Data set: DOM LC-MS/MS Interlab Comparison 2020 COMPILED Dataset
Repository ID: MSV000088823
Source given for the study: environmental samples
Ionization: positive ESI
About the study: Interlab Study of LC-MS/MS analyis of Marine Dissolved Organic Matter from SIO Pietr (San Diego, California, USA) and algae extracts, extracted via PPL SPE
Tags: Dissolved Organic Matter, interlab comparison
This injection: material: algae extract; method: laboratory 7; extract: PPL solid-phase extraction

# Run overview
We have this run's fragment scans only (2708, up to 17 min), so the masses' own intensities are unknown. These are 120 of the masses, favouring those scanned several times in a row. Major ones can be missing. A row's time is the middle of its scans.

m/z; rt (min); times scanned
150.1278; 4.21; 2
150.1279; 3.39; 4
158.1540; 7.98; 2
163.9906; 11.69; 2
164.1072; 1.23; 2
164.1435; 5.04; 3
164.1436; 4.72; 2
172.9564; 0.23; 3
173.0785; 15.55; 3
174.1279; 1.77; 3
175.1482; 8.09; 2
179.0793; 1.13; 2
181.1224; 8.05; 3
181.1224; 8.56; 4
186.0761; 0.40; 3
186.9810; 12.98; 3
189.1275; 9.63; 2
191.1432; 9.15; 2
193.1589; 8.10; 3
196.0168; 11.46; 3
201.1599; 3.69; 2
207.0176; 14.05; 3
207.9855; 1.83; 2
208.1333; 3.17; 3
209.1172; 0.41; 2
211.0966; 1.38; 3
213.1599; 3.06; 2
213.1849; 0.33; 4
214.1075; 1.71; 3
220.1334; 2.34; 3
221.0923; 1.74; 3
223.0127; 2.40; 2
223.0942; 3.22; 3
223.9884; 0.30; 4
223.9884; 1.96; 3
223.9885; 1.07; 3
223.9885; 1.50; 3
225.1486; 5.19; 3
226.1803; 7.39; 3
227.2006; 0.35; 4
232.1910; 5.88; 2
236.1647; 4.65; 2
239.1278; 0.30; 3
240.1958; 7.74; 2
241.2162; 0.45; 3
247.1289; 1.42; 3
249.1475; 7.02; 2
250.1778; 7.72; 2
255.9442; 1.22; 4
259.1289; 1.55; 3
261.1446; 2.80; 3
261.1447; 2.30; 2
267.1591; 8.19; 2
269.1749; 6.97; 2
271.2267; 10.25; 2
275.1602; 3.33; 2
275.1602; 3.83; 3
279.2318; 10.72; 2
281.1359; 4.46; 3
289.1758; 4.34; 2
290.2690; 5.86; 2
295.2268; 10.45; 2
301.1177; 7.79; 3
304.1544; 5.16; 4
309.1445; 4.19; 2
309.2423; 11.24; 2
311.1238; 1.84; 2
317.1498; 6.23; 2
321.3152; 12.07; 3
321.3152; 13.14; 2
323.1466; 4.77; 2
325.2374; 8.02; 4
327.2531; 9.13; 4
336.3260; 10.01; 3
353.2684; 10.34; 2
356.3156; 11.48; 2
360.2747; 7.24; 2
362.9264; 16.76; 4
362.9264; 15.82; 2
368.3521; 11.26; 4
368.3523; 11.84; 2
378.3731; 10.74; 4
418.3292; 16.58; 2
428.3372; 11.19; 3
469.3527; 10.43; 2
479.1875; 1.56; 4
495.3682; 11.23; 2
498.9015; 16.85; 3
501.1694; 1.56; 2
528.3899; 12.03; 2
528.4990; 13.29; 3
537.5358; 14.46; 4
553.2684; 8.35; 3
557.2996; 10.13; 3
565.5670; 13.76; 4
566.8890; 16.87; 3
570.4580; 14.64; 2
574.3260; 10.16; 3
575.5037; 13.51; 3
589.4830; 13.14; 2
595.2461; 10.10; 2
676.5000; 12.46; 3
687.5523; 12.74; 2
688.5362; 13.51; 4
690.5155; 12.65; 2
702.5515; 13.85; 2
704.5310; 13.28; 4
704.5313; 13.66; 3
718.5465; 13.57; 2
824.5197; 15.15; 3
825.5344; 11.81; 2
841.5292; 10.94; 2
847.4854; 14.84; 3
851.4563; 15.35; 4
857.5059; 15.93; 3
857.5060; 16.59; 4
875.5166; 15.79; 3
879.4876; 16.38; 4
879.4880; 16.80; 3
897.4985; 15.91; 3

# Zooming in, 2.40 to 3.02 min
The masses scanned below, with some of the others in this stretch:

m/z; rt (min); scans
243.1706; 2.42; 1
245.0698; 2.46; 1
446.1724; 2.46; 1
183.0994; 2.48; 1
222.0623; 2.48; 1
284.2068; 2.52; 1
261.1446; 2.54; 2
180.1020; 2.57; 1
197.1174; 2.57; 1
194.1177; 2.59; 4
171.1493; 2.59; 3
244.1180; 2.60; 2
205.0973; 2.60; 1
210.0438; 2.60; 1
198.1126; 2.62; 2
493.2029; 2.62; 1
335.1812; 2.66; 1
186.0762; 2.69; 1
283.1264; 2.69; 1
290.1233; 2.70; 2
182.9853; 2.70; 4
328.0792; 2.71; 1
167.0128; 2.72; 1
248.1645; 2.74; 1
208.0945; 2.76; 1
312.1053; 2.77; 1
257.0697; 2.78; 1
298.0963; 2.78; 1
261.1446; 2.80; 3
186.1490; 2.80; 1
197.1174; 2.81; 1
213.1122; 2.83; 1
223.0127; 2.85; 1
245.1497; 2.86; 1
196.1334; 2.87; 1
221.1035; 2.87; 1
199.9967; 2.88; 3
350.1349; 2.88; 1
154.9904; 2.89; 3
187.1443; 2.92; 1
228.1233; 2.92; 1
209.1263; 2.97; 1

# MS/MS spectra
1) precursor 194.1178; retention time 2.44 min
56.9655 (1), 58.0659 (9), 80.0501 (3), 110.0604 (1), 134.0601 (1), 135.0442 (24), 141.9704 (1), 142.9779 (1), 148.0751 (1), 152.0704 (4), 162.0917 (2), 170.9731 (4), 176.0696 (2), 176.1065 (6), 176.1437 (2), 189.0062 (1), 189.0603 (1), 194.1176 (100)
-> Ion C11H16NO2+, likely [M+H]+ of C11H15NO2; structure open.
Assigned peaks:
- m/z 58.0659 C3H8N+ (loss of C8H8O2)
- m/z 80.0501 C5H6N+ (loss of C6H10O2)
- m/z 110.0604 C6H8NO+ (loss of C5H8O)
- m/z 134.0601 C8H8NO+ (loss of C3H8O)
- m/z 135.0442 C8H7O2+ (loss of C3H9N)
- m/z 152.0704 C8H10NO2+ (loss of C3H6)
- m/z 162.0917 C10H12NO+ (loss of CH4O)
- m/z 176.1065 C11H14NO+ (loss of H2O)
- m/z 194.1176 C11H16NO2+ (precursor)

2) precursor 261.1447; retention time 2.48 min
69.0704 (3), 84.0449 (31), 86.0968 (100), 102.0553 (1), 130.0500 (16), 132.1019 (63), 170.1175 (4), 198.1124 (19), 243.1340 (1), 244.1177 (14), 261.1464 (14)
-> C11H20N2O5, seen as [M+H]+. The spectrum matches gamma-Glutamylleucine, CC(C)CC(NC(=O)CCC(N)C(=O)O)C(=O)O (MSI level 2). A positional isomer or stereoisomer could give the same spectrum. Compound class: Carboxylic acids and derivatives.
Assigned peaks:
- m/z 84.0449 C4H6NO+ (loss of C7H15NO4)
- m/z 86.0968 C5H12N+ (loss of C6H9NO5)
- m/z 102.0553 C4H8NO2+ (loss of C7H13NO3)
- m/z 130.0500 C5H8NO3+ (loss of C6H13NO2)
- m/z 132.1019 C6H14NO2+ (loss of C5H7NO3)
- m/z 170.1175 C9H16NO2+ (loss of C2H5NO3)
- m/z 198.1124 C10H16NO3+ (loss of CH5NO2)
- m/z 243.1340 C11H19N2O4+ (loss of H2O)
- m/z 244.1177 C11H18NO5+ (loss of NH3)
- m/z 261.1464 C11H21N2O5+ (precursor)

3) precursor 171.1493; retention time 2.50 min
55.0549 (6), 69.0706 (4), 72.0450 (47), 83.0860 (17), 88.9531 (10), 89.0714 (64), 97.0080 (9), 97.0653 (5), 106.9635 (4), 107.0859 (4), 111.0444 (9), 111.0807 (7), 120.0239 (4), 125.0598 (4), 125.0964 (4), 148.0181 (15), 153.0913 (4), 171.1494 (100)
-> Ion C9H19N2O+, likely [M+H]+ of C9H18N2O; structure open.
Ranked candidates for C9H18N2O [M+H]+:
- 3-Cyclohexyl-1,1-dimethylurea, CN(C)C(=O)NC1CCCCC1 0.34
- not listed 0.66
Assigned peaks:
- m/z 55.0549 C4H7+ (loss of C5H12N2O)
- m/z 69.0706 C5H9+ (loss of C4H10N2O)
- m/z 72.0450 C3H6NO+ (loss of C6H13N)
- m/z 83.0860 C6H11+ (loss of C3H8N2O)
- m/z 89.0714 C3H9N2O+ (loss of C6H10)
- m/z 97.0653 C6H9O+ (loss of C3H10N2)
- m/z 107.0859 C8H11+
- m/z 111.0807 C7H11O+ (loss of C2H8N2)
- m/z 125.0964 C8H13O+ (loss of CH6N2)
- m/z 171.1494 C9H19N2O+ (precursor)

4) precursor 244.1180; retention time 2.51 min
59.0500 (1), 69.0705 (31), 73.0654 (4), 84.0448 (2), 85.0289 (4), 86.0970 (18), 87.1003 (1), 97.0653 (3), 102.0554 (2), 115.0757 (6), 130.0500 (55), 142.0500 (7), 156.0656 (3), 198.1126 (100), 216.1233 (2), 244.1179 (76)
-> Elutes with scan 2, and together they fit one molecule, C11H20N2O5, as [M+H]+ there and [M+H-NH3]+ here. That would make the ion C11H18NO5+.
Assigned peaks:
- m/z 69.0705 C5H9+ (loss of C6H9NO5)
- m/z 73.0654 C4H9O+ (loss of C7H9NO4)
- m/z 86.0970 C5H12N+ (loss of C6H6O5)
- m/z 115.0757 C6H11O2+ (loss of C5H7NO3)
- m/z 130.0500 C5H8NO3+ (loss of C6H10O2)
- m/z 142.0500 C6H8NO3+ (loss of C5H10O2)
- m/z 198.1126 C10H16NO3+ (loss of CH2O2)
- m/z 244.1179 C11H18NO5+ (precursor)

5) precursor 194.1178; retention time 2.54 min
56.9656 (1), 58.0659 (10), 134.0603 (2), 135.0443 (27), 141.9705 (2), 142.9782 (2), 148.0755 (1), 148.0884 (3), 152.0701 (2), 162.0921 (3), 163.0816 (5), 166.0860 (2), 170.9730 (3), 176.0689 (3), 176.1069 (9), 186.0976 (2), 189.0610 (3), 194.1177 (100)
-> Ion C11H16NO2+, likely [M+H]+ of C11H15NO2; structure open.
Ranked candidates for C11H15NO2 [M+H]+:
- 4-[2-(methylamino)propyl]benzoic acid, CNC(C)Cc1ccc(C(=O)O)cc1 0.09
- Butyl 4-aminobenzoate, CCCCOC(=O)c1ccc(N)cc1 0.03
- not listed 0.88
Assigned peaks:
- m/z 58.0659 C3H8N+ (loss of C8H8O2)
- m/z 134.0603 C8H8NO+ (loss of C3H8O)
- m/z 135.0443 C8H7O2+ (loss of C3H9N)
- m/z 148.0755 C9H10NO+ (loss of C2H6O)
- m/z 148.0884 C10H12O+•
- m/z 152.0701 C8H10NO2+ (loss of C3H6)
- m/z 162.0921 C10H12NO+ (loss of CH4O)
- m/z 166.0860 C9H12NO2+ (loss of C2H4)
- m/z 176.1069 C11H14NO+ (loss of H2O)
- m/z 194.1177 C11H16NO2+ (precursor)

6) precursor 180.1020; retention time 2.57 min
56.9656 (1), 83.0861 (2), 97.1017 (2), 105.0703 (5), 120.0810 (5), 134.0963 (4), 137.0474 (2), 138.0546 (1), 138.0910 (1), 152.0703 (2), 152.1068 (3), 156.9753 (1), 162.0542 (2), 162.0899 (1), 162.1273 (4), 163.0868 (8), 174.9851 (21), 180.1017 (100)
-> Ion C10H14NO2+, likely [M+H]+ of C10H13NO2; structure open.

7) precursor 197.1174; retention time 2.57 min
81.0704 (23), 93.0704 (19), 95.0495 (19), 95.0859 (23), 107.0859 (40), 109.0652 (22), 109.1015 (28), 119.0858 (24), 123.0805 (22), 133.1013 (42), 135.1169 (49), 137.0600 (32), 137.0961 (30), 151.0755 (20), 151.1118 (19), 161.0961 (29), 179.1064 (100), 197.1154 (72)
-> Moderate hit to Loliolide, CC1(C)CC(O)CC2(C)OC(=O)C=C12; C11H16O3 as [M+H]+. The formula is firmer than the structure.
Assigned peaks:
- m/z 81.0704 C6H9+ (loss of C5H8O3)
- m/z 93.0704 C7H9+ (loss of C4H8O3)
- m/z 95.0495 C6H7O+ (loss of C5H10O2)
- m/z 95.0859 C7H11+ (loss of C4H6O3)
- m/z 107.0859 C8H11+ (loss of C3H6O3)
- m/z 109.0652 C7H9O+ (loss of C4H8O2)
- m/z 109.1015 C8H13+ (loss of C3H4O3)
- m/z 119.0858 C9H11+ (loss of C2H6O3)
- m/z 123.0805 C8H11O+ (loss of C3H6O2)
- m/z 133.1013 C10H13+ (loss of CH2O2 + H2O)
- m/z 135.1169 C10H15+ (loss of CH2O3)
- m/z 137.0600 C8H9O2+ (loss of C3H8O)
- m/z 137.0961 C9H13O+ (loss of C2H4O2)
- m/z 151.0755 C9H11O2+ (loss of C2H6O)
- m/z 151.1118 C10H15O+ (loss of CH2O2)
- m/z 161.0961 C11H13O+ (loss of 2 H2O)
- m/z 179.1064 C11H15O2+ (loss of H2O)

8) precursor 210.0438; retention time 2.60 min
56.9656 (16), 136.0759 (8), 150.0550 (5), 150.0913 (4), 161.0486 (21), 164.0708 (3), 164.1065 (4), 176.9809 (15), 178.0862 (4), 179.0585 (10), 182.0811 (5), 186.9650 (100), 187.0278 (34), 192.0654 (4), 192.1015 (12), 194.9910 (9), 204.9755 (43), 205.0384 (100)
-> Fragments with one fitting formula: 150.0550 C8H8NO2+.

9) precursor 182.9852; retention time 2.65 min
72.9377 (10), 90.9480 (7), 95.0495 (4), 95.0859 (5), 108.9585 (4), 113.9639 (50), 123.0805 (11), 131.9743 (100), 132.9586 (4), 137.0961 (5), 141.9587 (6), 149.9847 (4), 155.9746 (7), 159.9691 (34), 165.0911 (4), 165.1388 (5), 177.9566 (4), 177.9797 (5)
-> Likely inorganic or metal-containing ion. A better scan would help confirm this.

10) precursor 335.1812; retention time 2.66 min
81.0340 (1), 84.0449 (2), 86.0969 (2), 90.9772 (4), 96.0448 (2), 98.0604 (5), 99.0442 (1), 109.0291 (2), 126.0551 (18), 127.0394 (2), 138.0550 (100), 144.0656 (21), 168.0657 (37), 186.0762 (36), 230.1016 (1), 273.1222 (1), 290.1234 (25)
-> Best ion formula, uncertain: C14H27N2O7+.
Assigned peaks:
- m/z 98.0604 C5H8NO+
- m/z 126.0551 C6H8NO2+
- m/z 138.0550 C7H8NO2+
- m/z 144.0656 C6H10NO3+ (loss of C8H17NO4)
- m/z 168.0657 C8H10NO3+
- m/z 186.0762 C8H12NO4+ (loss of C6H15NO3)
- m/z 290.1234 C12H20NO7+ (loss of C2H7N)

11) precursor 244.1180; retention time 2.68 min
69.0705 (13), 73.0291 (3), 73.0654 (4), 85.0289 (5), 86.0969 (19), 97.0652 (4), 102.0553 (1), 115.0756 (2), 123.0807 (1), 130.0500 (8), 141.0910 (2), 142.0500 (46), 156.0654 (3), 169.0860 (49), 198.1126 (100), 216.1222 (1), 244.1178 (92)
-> This mass peaks at the same time as that of scan 2, and the two masses fit one molecule, C11H20N2O5, as [M+H]+ there and [M+H-NH3]+ here. So this ion is probably C11H18NO5+.
Assigned peaks:
- m/z 69.0705 C5H9+ (loss of C6H9NO5)
- m/z 73.0654 C4H9O+ (loss of C7H9NO4)
- m/z 85.0289 C4H5O2+ (loss of C7H13NO3)
- m/z 86.0969 C5H12N+ (loss of C6H6O5)
- m/z 97.0652 C6H9O+ (loss of C5H9NO4)
- m/z 130.0500 C5H8NO3+ (loss of C6H10O2)
- m/z 142.0500 C6H8NO3+ (loss of C5H10O2)
- m/z 169.0860 C9H13O3+ (loss of C2H5NO2)
- m/z 198.1126 C10H16NO3+ (loss of CH2O2)
- m/z 244.1178 C11H18NO5+ (precursor)

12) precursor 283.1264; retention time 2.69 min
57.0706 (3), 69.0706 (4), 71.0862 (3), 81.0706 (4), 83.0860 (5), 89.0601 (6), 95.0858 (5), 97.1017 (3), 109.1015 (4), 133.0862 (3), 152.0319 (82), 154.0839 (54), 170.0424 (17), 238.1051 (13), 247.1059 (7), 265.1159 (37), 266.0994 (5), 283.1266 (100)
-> [M+Na]+ of C11H20N2O5; a weak lead is gamma-Glutamylleucine, CC(C)CC(NC(=O)CCC(N)C(=O)O)C(=O)O or something close to it. Likely class: Carboxylic acids and derivatives.
Ranked candidates for C11H20N2O5 [M+Na]+:
- gamma-Glutamylleucine, CC(C)CC(NC(=O)CCC(N)C(=O)O)C(=O)O 0.15
- 2-[[(4S)-4-amino-4-carboxybutanoyl]amino]hexanoic acid, CCCCC(NC(=O)CCC(N)C(=O)O)C(=O)O 0.05
- gamma-Glu-Ile, CCC(C)C(NC(=O)CCC(N)C(=O)O)C(=O)O 0.03
- not listed 0.77
Assigned peaks:
- m/z 69.0706 C5H9+
- m/z 81.0706 C6H9+
- m/z 83.0860 C6H11+
- m/z 89.0601 C4H9O2+ (loss of C7H11N2NaO3)
- m/z 95.0858 C7H11+ (loss of C4H9N2NaO5)
- m/z 109.1015 C8H13+ (loss of C3H7N2NaO5)
- m/z 152.0319 C5H7NNaO3+ (loss of C6H13NO2)
- m/z 154.0839 C6H13NNaO2+ (loss of C5H7NO3)
- m/z 170.0424 C5H9NNaO4+ (loss of C6H11NO)
- m/z 238.1051 C10H17NNaO4+ (loss of CH3NO)
- m/z 265.1159 C11H18N2NaO4+ (loss of H2O)
- m/z 283.1266 C11H20N2NaO5+ (precursor)

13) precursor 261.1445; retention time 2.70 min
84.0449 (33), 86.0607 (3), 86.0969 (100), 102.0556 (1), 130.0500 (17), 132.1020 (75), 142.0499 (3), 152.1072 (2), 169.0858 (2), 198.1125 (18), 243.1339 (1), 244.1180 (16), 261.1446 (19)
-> [M+H]+ of gamma-Glutamylleucine (C11H20N2O5); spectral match. CC(C)CC(NC(=O)CCC(N)C(=O)O)C(=O)O Regioisomers cannot be ruled out by MS2.
Assigned peaks:
- m/z 84.0449 C4H6NO+ (loss of C7H15NO4)
- m/z 86.0607 C4H8NO+ (loss of C7H13NO4)
- m/z 86.0969 C5H12N+ (loss of C6H9NO5)
- m/z 102.0556 C4H8NO2+ (loss of C7H13NO3)
- m/z 130.0500 C5H8NO3+ (loss of C6H13NO2)
- m/z 132.1020 C6H14NO2+ (loss of C5H7NO3)
- m/z 142.0499 C6H8NO3+ (loss of C5H13NO2)
- m/z 152.1072 C9H14NO+ (loss of C2H7NO4)
- m/z 169.0858 C9H13O3+ (loss of C2H8N2O2)
- m/z 198.1125 C10H16NO3+ (loss of CH5NO2)
- m/z 243.1339 C11H19N2O4+ (loss of H2O)
- m/z 244.1180 C11H18NO5+ (loss of NH3)
- m/z 261.1446 C11H21N2O5+ (precursor)

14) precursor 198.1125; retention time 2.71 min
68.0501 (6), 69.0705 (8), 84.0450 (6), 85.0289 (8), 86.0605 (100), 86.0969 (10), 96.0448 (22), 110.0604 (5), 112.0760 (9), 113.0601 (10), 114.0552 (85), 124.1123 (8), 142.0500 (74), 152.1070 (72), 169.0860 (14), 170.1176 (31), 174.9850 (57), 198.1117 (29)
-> Ion formula C10H16NO3+; adduct and structure open.
Assigned peaks:
- m/z 68.0501 C4H6N+ (loss of C6H10O3)
- m/z 69.0705 C5H9+ (loss of C5H7NO3)
- m/z 84.0450 C4H6NO+ (loss of C6H10O2)
- m/z 85.0289 C4H5O2+ (loss of C6H11NO)
- m/z 86.0605 C4H8NO+ (loss of C6H8O2)
- m/z 86.0969 C5H12N+ (loss of C5H4O3)
- m/z 96.0448 C5H6NO+ (loss of C5H10O2)
- m/z 110.0604 C6H8NO+ (loss of C4H8O2)
- m/z 112.0760 C6H10NO+ (loss of C4H6O2)
- m/z 113.0601 C6H9O2+ (loss of C4H7NO)
- m/z 114.0552 C5H8NO2+ (loss of C5H8O)
- m/z 124.1123 C8H14N+ (loss of C2H2O3)
- m/z 142.0500 C6H8NO3+ (loss of C4H8)
- m/z 152.1070 C9H14NO+ (loss of CH2O2)
- m/z 169.0860 C9H13O3+ (loss of CH3N)
- m/z 170.1176 C9H16NO2+ (loss of CO)
- m/z 198.1117 C10H16NO3+ (precursor)

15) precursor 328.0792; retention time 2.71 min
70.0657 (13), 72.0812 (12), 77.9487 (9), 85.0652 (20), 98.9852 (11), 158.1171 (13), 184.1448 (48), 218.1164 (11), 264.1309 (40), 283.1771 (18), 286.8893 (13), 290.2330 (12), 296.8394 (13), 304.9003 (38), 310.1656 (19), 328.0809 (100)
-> Best ion formula, uncertain: C15H15NNaO6+. Another ion of the same compound would help confirm this.

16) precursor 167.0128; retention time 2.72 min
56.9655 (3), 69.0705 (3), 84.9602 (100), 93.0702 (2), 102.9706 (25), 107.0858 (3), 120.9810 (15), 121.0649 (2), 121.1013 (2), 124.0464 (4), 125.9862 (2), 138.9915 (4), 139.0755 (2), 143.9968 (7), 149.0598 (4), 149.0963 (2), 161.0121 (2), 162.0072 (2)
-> Likely inorganic or metal-containing ion.

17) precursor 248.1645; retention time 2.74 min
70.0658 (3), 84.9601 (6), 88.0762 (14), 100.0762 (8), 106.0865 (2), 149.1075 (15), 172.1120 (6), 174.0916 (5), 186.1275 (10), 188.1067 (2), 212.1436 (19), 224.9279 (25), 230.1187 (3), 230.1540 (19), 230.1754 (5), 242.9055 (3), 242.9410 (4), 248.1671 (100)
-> Neutral losses: H2O to 230.1540, 2 H2O to 212.1436. Fragments with one fitting formula: 100.0762 C5H10NO+, 88.0762 C4H10NO+, 70.0658 C4H8N+.

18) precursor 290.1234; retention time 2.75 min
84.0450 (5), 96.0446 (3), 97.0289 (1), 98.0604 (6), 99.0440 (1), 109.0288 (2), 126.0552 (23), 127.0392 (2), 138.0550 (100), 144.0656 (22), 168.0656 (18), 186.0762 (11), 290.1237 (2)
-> Ion formula C12H20NO7+; adduct and structure open. Likely class: Organooxygen compounds.
Assigned peaks:
- m/z 84.0450 C4H6NO+
- m/z 98.0604 C5H8NO+ (loss of C7H12O6)
- m/z 126.0552 C6H8NO2+ (loss of C6H12O5)
- m/z 138.0550 C7H8NO2+ (loss of C5H12O5)
- m/z 144.0656 C6H10NO3+ (loss of C6H10O4)
- m/z 168.0656 C8H10NO3+ (loss of C4H10O4)
- m/z 186.0762 C8H12NO4+ (loss of C4H8O3)
- m/z 290.1237 C12H20NO7+ (precursor)

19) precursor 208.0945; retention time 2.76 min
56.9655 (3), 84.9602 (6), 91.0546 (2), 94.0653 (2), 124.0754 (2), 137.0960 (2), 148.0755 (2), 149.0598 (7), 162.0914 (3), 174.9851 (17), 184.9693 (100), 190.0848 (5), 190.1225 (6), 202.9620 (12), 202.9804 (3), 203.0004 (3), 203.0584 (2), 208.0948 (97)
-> Ion formula C9H15NNaO3+; adduct and structure open. Another ion of the same compound would help confirm this.

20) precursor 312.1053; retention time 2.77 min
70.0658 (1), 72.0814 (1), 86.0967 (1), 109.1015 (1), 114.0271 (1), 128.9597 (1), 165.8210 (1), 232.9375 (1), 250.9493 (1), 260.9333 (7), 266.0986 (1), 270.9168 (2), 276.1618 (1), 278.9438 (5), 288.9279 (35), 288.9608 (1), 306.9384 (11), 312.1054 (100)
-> Ion formula C12H19NNaO7+; adduct and structure open. Another ion of the same compound would help confirm this.

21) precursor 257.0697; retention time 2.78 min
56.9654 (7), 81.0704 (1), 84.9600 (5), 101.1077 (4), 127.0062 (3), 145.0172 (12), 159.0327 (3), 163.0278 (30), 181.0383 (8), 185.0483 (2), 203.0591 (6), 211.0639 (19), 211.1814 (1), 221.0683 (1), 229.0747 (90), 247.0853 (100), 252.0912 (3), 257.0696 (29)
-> Likely metal adduct ion.

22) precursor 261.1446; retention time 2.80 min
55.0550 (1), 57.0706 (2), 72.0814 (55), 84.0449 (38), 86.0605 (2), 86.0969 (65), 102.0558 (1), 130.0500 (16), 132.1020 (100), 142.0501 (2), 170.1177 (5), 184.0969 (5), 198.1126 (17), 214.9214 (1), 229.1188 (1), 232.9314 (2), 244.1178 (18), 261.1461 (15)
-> Neutral formula C11H20N2O5 ([M+H]+); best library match gamma-Glutamylleucine, SMILES O=C(O)C(N)CCC(=O)NC(CC(C)C)C(=O)O. Regioisomers cannot be ruled out by MS2.
Assigned peaks:
- m/z 84.0449 C4H6NO+ (loss of C7H15NO4)
- m/z 86.0605 C4H8NO+ (loss of C7H13NO4)
- m/z 86.0969 C5H12N+ (loss of C6H9NO5)
- m/z 102.0558 C4H8NO2+ (loss of C7H13NO3)
- m/z 130.0500 C5H8NO3+ (loss of C6H13NO2)
- m/z 132.1020 C6H14NO2+ (loss of C5H7NO3)
- m/z 142.0501 C6H8NO3+ (loss of C5H13NO2)
- m/z 170.1177 C9H16NO2+ (loss of C2H5NO3)
- m/z 198.1126 C10H16NO3+ (loss of CH5NO2)
- m/z 244.1178 C11H18NO5+ (loss of NH3)
- m/z 261.1461 C11H21N2O5+ (precursor)

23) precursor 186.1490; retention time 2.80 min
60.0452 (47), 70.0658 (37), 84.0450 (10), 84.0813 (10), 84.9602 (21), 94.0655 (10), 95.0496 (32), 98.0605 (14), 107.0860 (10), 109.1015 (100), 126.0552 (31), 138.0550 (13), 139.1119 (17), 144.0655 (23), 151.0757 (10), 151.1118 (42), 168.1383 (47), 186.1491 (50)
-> Ion C10H20NO2+, likely [M+H]+ of C10H19NO2; structure open.
Ranked candidates for C10H19NO2 [M+H]+:
- Atagabalin, CC1CC(CN)(CC(=O)O)CC1C 0.23
- not listed 0.77
Assigned peaks:
- m/z 60.0452 C2H6NO+ (loss of C8H14O)
- m/z 70.0658 C4H8N+ (loss of C6H12O2)
- m/z 84.0450 C4H6NO+ (loss of C6H14O)
- m/z 84.0813 C5H10N+ (loss of C5H10O2)
- m/z 94.0655 C6H8N+
- m/z 95.0496 C6H7O+
- m/z 98.0605 C5H8NO+ (loss of C5H12O)
- m/z 107.0860 C8H11+
- m/z 109.1015 C8H13+ (loss of C2H7NO2)
- m/z 139.1119 C9H15O+ (loss of CH5NO)
- m/z 151.1118 C10H15O+ (loss of H2O + NH3)
- m/z 168.1383 C10H18NO+ (loss of H2O)
- m/z 186.1491 C10H20NO2+ (precursor)

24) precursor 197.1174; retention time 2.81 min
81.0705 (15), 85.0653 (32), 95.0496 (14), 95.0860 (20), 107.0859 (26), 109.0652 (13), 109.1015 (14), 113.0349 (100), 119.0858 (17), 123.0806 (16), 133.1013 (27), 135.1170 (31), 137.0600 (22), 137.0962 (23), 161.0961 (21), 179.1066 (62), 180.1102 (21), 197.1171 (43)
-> [M+H]+ of C11H16O3, probably Loliolide, CC1(C)CC(O)CC2(C)OC(=O)C=C12. Likely class: Benzofurans.
Ranked candidates for C11H16O3 [M+H]+:
- Loliolide, CC1(C)CC(O)CC2(C)OC(=O)C=C12 0.77
- not listed 0.23
Assigned peaks:
- m/z 81.0705 C6H9+ (loss of C5H8O3)
- m/z 85.0653 C5H9O+ (loss of C6H8O2)
- m/z 95.0496 C6H7O+ (loss of C5H10O2)
- m/z 95.0860 C7H11+ (loss of C4H6O3)
- m/z 107.0859 C8H11+ (loss of C3H6O3)
- m/z 109.0652 C7H9O+ (loss of C4H8O2)
- m/z 109.1015 C8H13+ (loss of C3H4O3)
- m/z 119.0858 C9H11+ (loss of C2H6O3)
- m/z 123.0806 C8H11O+ (loss of C3H6O2)
- m/z 133.1013 C10H13+ (loss of CH2O2 + H2O)
- m/z 135.1170 C10H15+ (loss of CH2O3)
- m/z 137.0600 C8H9O2+ (loss of C3H8O)
- m/z 137.0962 C9H13O+ (loss of C2H4O2)
- m/z 161.0961 C11H13O+ (loss of 2 H2O)
- m/z 179.1066 C11H15O2+ (loss of H2O)
- m/z 197.1171 C11H17O3+ (precursor)

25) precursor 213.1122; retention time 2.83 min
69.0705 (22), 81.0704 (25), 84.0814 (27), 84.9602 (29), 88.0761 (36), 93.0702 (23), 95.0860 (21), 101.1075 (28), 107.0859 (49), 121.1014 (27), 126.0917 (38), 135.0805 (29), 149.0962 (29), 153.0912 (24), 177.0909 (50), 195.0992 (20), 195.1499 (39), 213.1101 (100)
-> Neutral losses: 2 H2O to 177.0909, C2H4O2 to 153.0912, CH2O2 + H2O to 149.0962, C5H8O4 to 81.0704. Fragments with one fitting formula: 149.0962 C10H13O+, 135.0805 C9H11O+, 121.1014 C9H13+, 107.0859 C8H11+, 101.1075 C5H13N2+, 95.0860 C7H11+, 93.0702 C7H9+, 88.0761 C4H10NO+, 84.0814 C5H10N+, 81.0704 C6H9+, 69.0705 C5H9+.

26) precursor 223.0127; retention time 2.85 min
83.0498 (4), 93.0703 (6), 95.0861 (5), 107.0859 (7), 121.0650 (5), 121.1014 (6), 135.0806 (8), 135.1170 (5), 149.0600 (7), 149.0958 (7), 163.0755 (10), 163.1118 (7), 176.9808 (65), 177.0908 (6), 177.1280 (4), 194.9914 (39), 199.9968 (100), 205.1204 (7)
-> Unknown.

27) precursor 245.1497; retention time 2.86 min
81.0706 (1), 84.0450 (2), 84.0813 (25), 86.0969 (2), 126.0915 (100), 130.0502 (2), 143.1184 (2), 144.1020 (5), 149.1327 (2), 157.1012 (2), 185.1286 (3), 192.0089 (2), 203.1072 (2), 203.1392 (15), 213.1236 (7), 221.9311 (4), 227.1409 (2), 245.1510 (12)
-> Ion C11H21N2O4+, likely [M+H]+ of C11H20N2O4; structure open. Likely class: Carboxylic acids and derivatives.
Ranked candidates for C11H20N2O4 [M+H]+:
- methyl (2S)-2,6-diacetamidohexanoate, COC(=O)C(CCCCNC(C)=O)NC(C)=O (in silico) 0.15
- not listed 0.85
Assigned peaks:
- m/z 84.0813 C5H10N+ (loss of C6H11NO4)
- m/z 126.0915 C7H12NO+ (loss of C4H9NO3)
- m/z 144.1020 C7H14NO2+ (loss of C4H7NO2)
- m/z 203.1392 C9H19N2O3+ (loss of C2H2O)
- m/z 213.1236 C10H17N2O3+ (loss of CH4O)
- m/z 245.1510 C11H21N2O4+ (precursor)

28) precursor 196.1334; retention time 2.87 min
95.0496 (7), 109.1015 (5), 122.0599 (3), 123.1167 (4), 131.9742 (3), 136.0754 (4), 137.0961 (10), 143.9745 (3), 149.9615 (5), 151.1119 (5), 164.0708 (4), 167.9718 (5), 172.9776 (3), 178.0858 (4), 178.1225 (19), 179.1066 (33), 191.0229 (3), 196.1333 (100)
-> Ion formula C11H18NO2+; adduct and structure open.
Assigned peaks:
- m/z 95.0496 C6H7O+ (loss of C5H11NO)
- m/z 109.1015 C8H13+ (loss of C3H5NO2)
- m/z 122.0599 C7H8NO+ (loss of C4H10O)
- m/z 123.1167 C9H15+ (loss of C2H3NO2)
- m/z 136.0754 C8H10NO+ (loss of C3H8O)
- m/z 137.0961 C9H13O+ (loss of C2H5NO)
- m/z 151.1119 C10H15O+ (loss of CH3NO)
- m/z 178.1225 C11H16NO+ (loss of H2O)
- m/z 179.1066 C11H15O2+ (loss of NH3)
- m/z 196.1333 C11H18NO2+ (precursor)

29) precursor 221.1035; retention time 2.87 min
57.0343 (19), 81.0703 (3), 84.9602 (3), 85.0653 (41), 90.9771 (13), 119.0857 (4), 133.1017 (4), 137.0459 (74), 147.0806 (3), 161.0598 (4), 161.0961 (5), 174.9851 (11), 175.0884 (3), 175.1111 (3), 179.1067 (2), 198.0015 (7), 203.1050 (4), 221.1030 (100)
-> Ion C10H13N4O2+, likely [M+H]+ of C10H12N4O2; structure open. Likely class: Imidazopyrimidines.
Ranked candidates for C10H12N4O2 [M+H]+:
- CCC(=O)CCn1cnc2c(=O)[nH]cnc21 (in silico) 0.14
- not listed 0.86
Assigned peaks:
- m/z 57.0343 C3H5O+ (loss of C7H8N4O)
- m/z 85.0653 C5H9O+ (loss of C5H4N4O)
- m/z 137.0459 C5H5N4O+ (loss of C5H8O)
- m/z 221.1030 C10H13N4O2+ (precursor)

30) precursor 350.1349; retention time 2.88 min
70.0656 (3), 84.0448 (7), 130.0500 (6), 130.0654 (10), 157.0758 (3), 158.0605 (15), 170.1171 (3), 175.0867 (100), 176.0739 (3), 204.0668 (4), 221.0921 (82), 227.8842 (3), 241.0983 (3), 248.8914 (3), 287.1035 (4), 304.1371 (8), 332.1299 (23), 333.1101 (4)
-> Ion C16H20N3O6+, likely [M+H]+ of C16H19N3O6; structure open. Likely class: Carboxylic acids and derivatives.
Ranked candidates for C16H19N3O6 [M+H]+:
- NC(CCC(=O)NC(CC1C(O)=Nc2ccccc21)C(=O)O)C(=O)O (in silico) 0.12
- NC(CCC(=O)NC(Cc1c[nH]c2ccc(O)cc12)C(=O)O)C(=O)O 0.04
- not listed 0.84
Assigned peaks:
- m/z 84.0448 C4H6NO+
- m/z 130.0500 C5H8NO3+
- m/z 130.0654 C9H8N+
- m/z 158.0605 C10H8NO+ (loss of C6H12N2O5)
- m/z 175.0867 C10H11N2O+ (loss of C6H9NO5)
- m/z 221.0921 C11H13N2O3+ (loss of C5H7NO3)
- m/z 287.1035 C15H15N2O4+ (loss of CH5NO2)

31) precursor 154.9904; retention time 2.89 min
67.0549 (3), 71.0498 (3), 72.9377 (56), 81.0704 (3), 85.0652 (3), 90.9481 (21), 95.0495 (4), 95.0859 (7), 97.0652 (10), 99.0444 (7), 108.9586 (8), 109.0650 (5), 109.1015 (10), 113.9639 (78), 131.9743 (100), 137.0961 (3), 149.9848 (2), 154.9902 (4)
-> Likely inorganic or metal-containing ion.

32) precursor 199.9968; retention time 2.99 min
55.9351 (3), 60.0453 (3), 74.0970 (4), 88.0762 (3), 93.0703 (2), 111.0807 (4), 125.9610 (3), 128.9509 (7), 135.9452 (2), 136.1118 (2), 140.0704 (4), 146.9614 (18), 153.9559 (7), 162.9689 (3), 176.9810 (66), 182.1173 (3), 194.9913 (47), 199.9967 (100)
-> Reads as iron adduct ion (FeC2H9N4O2Na+).

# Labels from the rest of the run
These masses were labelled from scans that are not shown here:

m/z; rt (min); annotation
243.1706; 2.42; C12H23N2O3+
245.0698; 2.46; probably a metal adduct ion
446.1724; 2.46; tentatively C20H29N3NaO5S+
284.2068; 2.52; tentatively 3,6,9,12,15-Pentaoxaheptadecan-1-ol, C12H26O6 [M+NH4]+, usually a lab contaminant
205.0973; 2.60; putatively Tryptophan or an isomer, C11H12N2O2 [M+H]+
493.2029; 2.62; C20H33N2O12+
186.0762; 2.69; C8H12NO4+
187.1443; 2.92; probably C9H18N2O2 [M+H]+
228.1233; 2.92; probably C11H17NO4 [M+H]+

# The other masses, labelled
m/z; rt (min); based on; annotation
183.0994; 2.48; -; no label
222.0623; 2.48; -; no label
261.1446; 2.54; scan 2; putatively gamma-Glutamylleucine or an isomer, C11H20N2O5 [M+H]+
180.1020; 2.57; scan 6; probably C10H13NO2 [M+H]+
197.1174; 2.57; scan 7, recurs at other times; tentatively Loliolide or an isomer, C11H16O3 [M+H]+ (perhaps background, or a peak's tail)
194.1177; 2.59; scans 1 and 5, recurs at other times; probably C11H15NO2 [M+H]+ (perhaps background, or a peak's tail)
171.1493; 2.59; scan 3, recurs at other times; probably C9H18N2O [M+H]+ (perhaps background, or a peak's tail)
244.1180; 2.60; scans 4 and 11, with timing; probably [M+H-NH3]+ of the molecule that gives 261.1446 (putatively gamma-Glutamylleucine or an isomer)
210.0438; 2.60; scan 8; no label
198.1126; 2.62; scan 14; C10H16NO3+
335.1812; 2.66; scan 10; tentatively C14H27N2O7+
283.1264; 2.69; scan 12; tentatively gamma-Glutamylleucine or an isomer, C11H20N2O5 [M+Na]+
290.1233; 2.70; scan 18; C12H20NO7+
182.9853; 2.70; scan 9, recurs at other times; probably an inorganic or metal-containing ion (perhaps background, or a peak's tail)
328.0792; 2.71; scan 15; tentatively C15H15NNaO6+
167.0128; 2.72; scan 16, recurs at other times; probably an inorganic or metal-containing ion (perhaps background, or a peak's tail)
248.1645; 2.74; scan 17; no label
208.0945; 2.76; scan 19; probably C9H15NNaO3+
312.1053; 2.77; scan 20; probably C12H19NNaO7+
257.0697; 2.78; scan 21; probably a metal adduct ion
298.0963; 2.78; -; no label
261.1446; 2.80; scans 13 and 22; putatively gamma-Glutamylleucine or an isomer, C11H20N2O5 [M+H]+
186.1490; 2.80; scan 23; probably C10H19NO2 [M+H]+
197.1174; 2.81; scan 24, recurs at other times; likely Loliolide, C11H16O3 [M+H]+ (perhaps background, or a peak's tail)
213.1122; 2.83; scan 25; no label
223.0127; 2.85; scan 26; no label
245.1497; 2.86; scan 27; probably C11H20N2O4 [M+H]+
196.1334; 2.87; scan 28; C11H18NO2+
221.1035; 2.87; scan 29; probably C10H12N4O2 [M+H]+
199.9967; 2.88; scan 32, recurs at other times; probably an iron adduct ion (perhaps background, or a peak's tail)
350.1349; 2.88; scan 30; probably C16H19N3O6 [M+H]+
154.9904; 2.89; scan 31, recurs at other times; probably an inorganic or metal-containing ion (perhaps background, or a peak's tail)
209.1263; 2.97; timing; probably [M+Na]+ of the molecule that gives 187.1443 (C9H18N2O2)

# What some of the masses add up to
- At 2.54 min, 2 masses probably come from one molecule, putatively gamma-Glutamylleucine or an isomer (C11H20N2O5): 261.1446 [M+H]+ and 244.1180 [M+H-NH3]+.
- At 2.92 min, 2 masses probably come from one molecule, C9H18N2O2: 187.1443 [M+H]+ and 209.1263 [M+Na]+.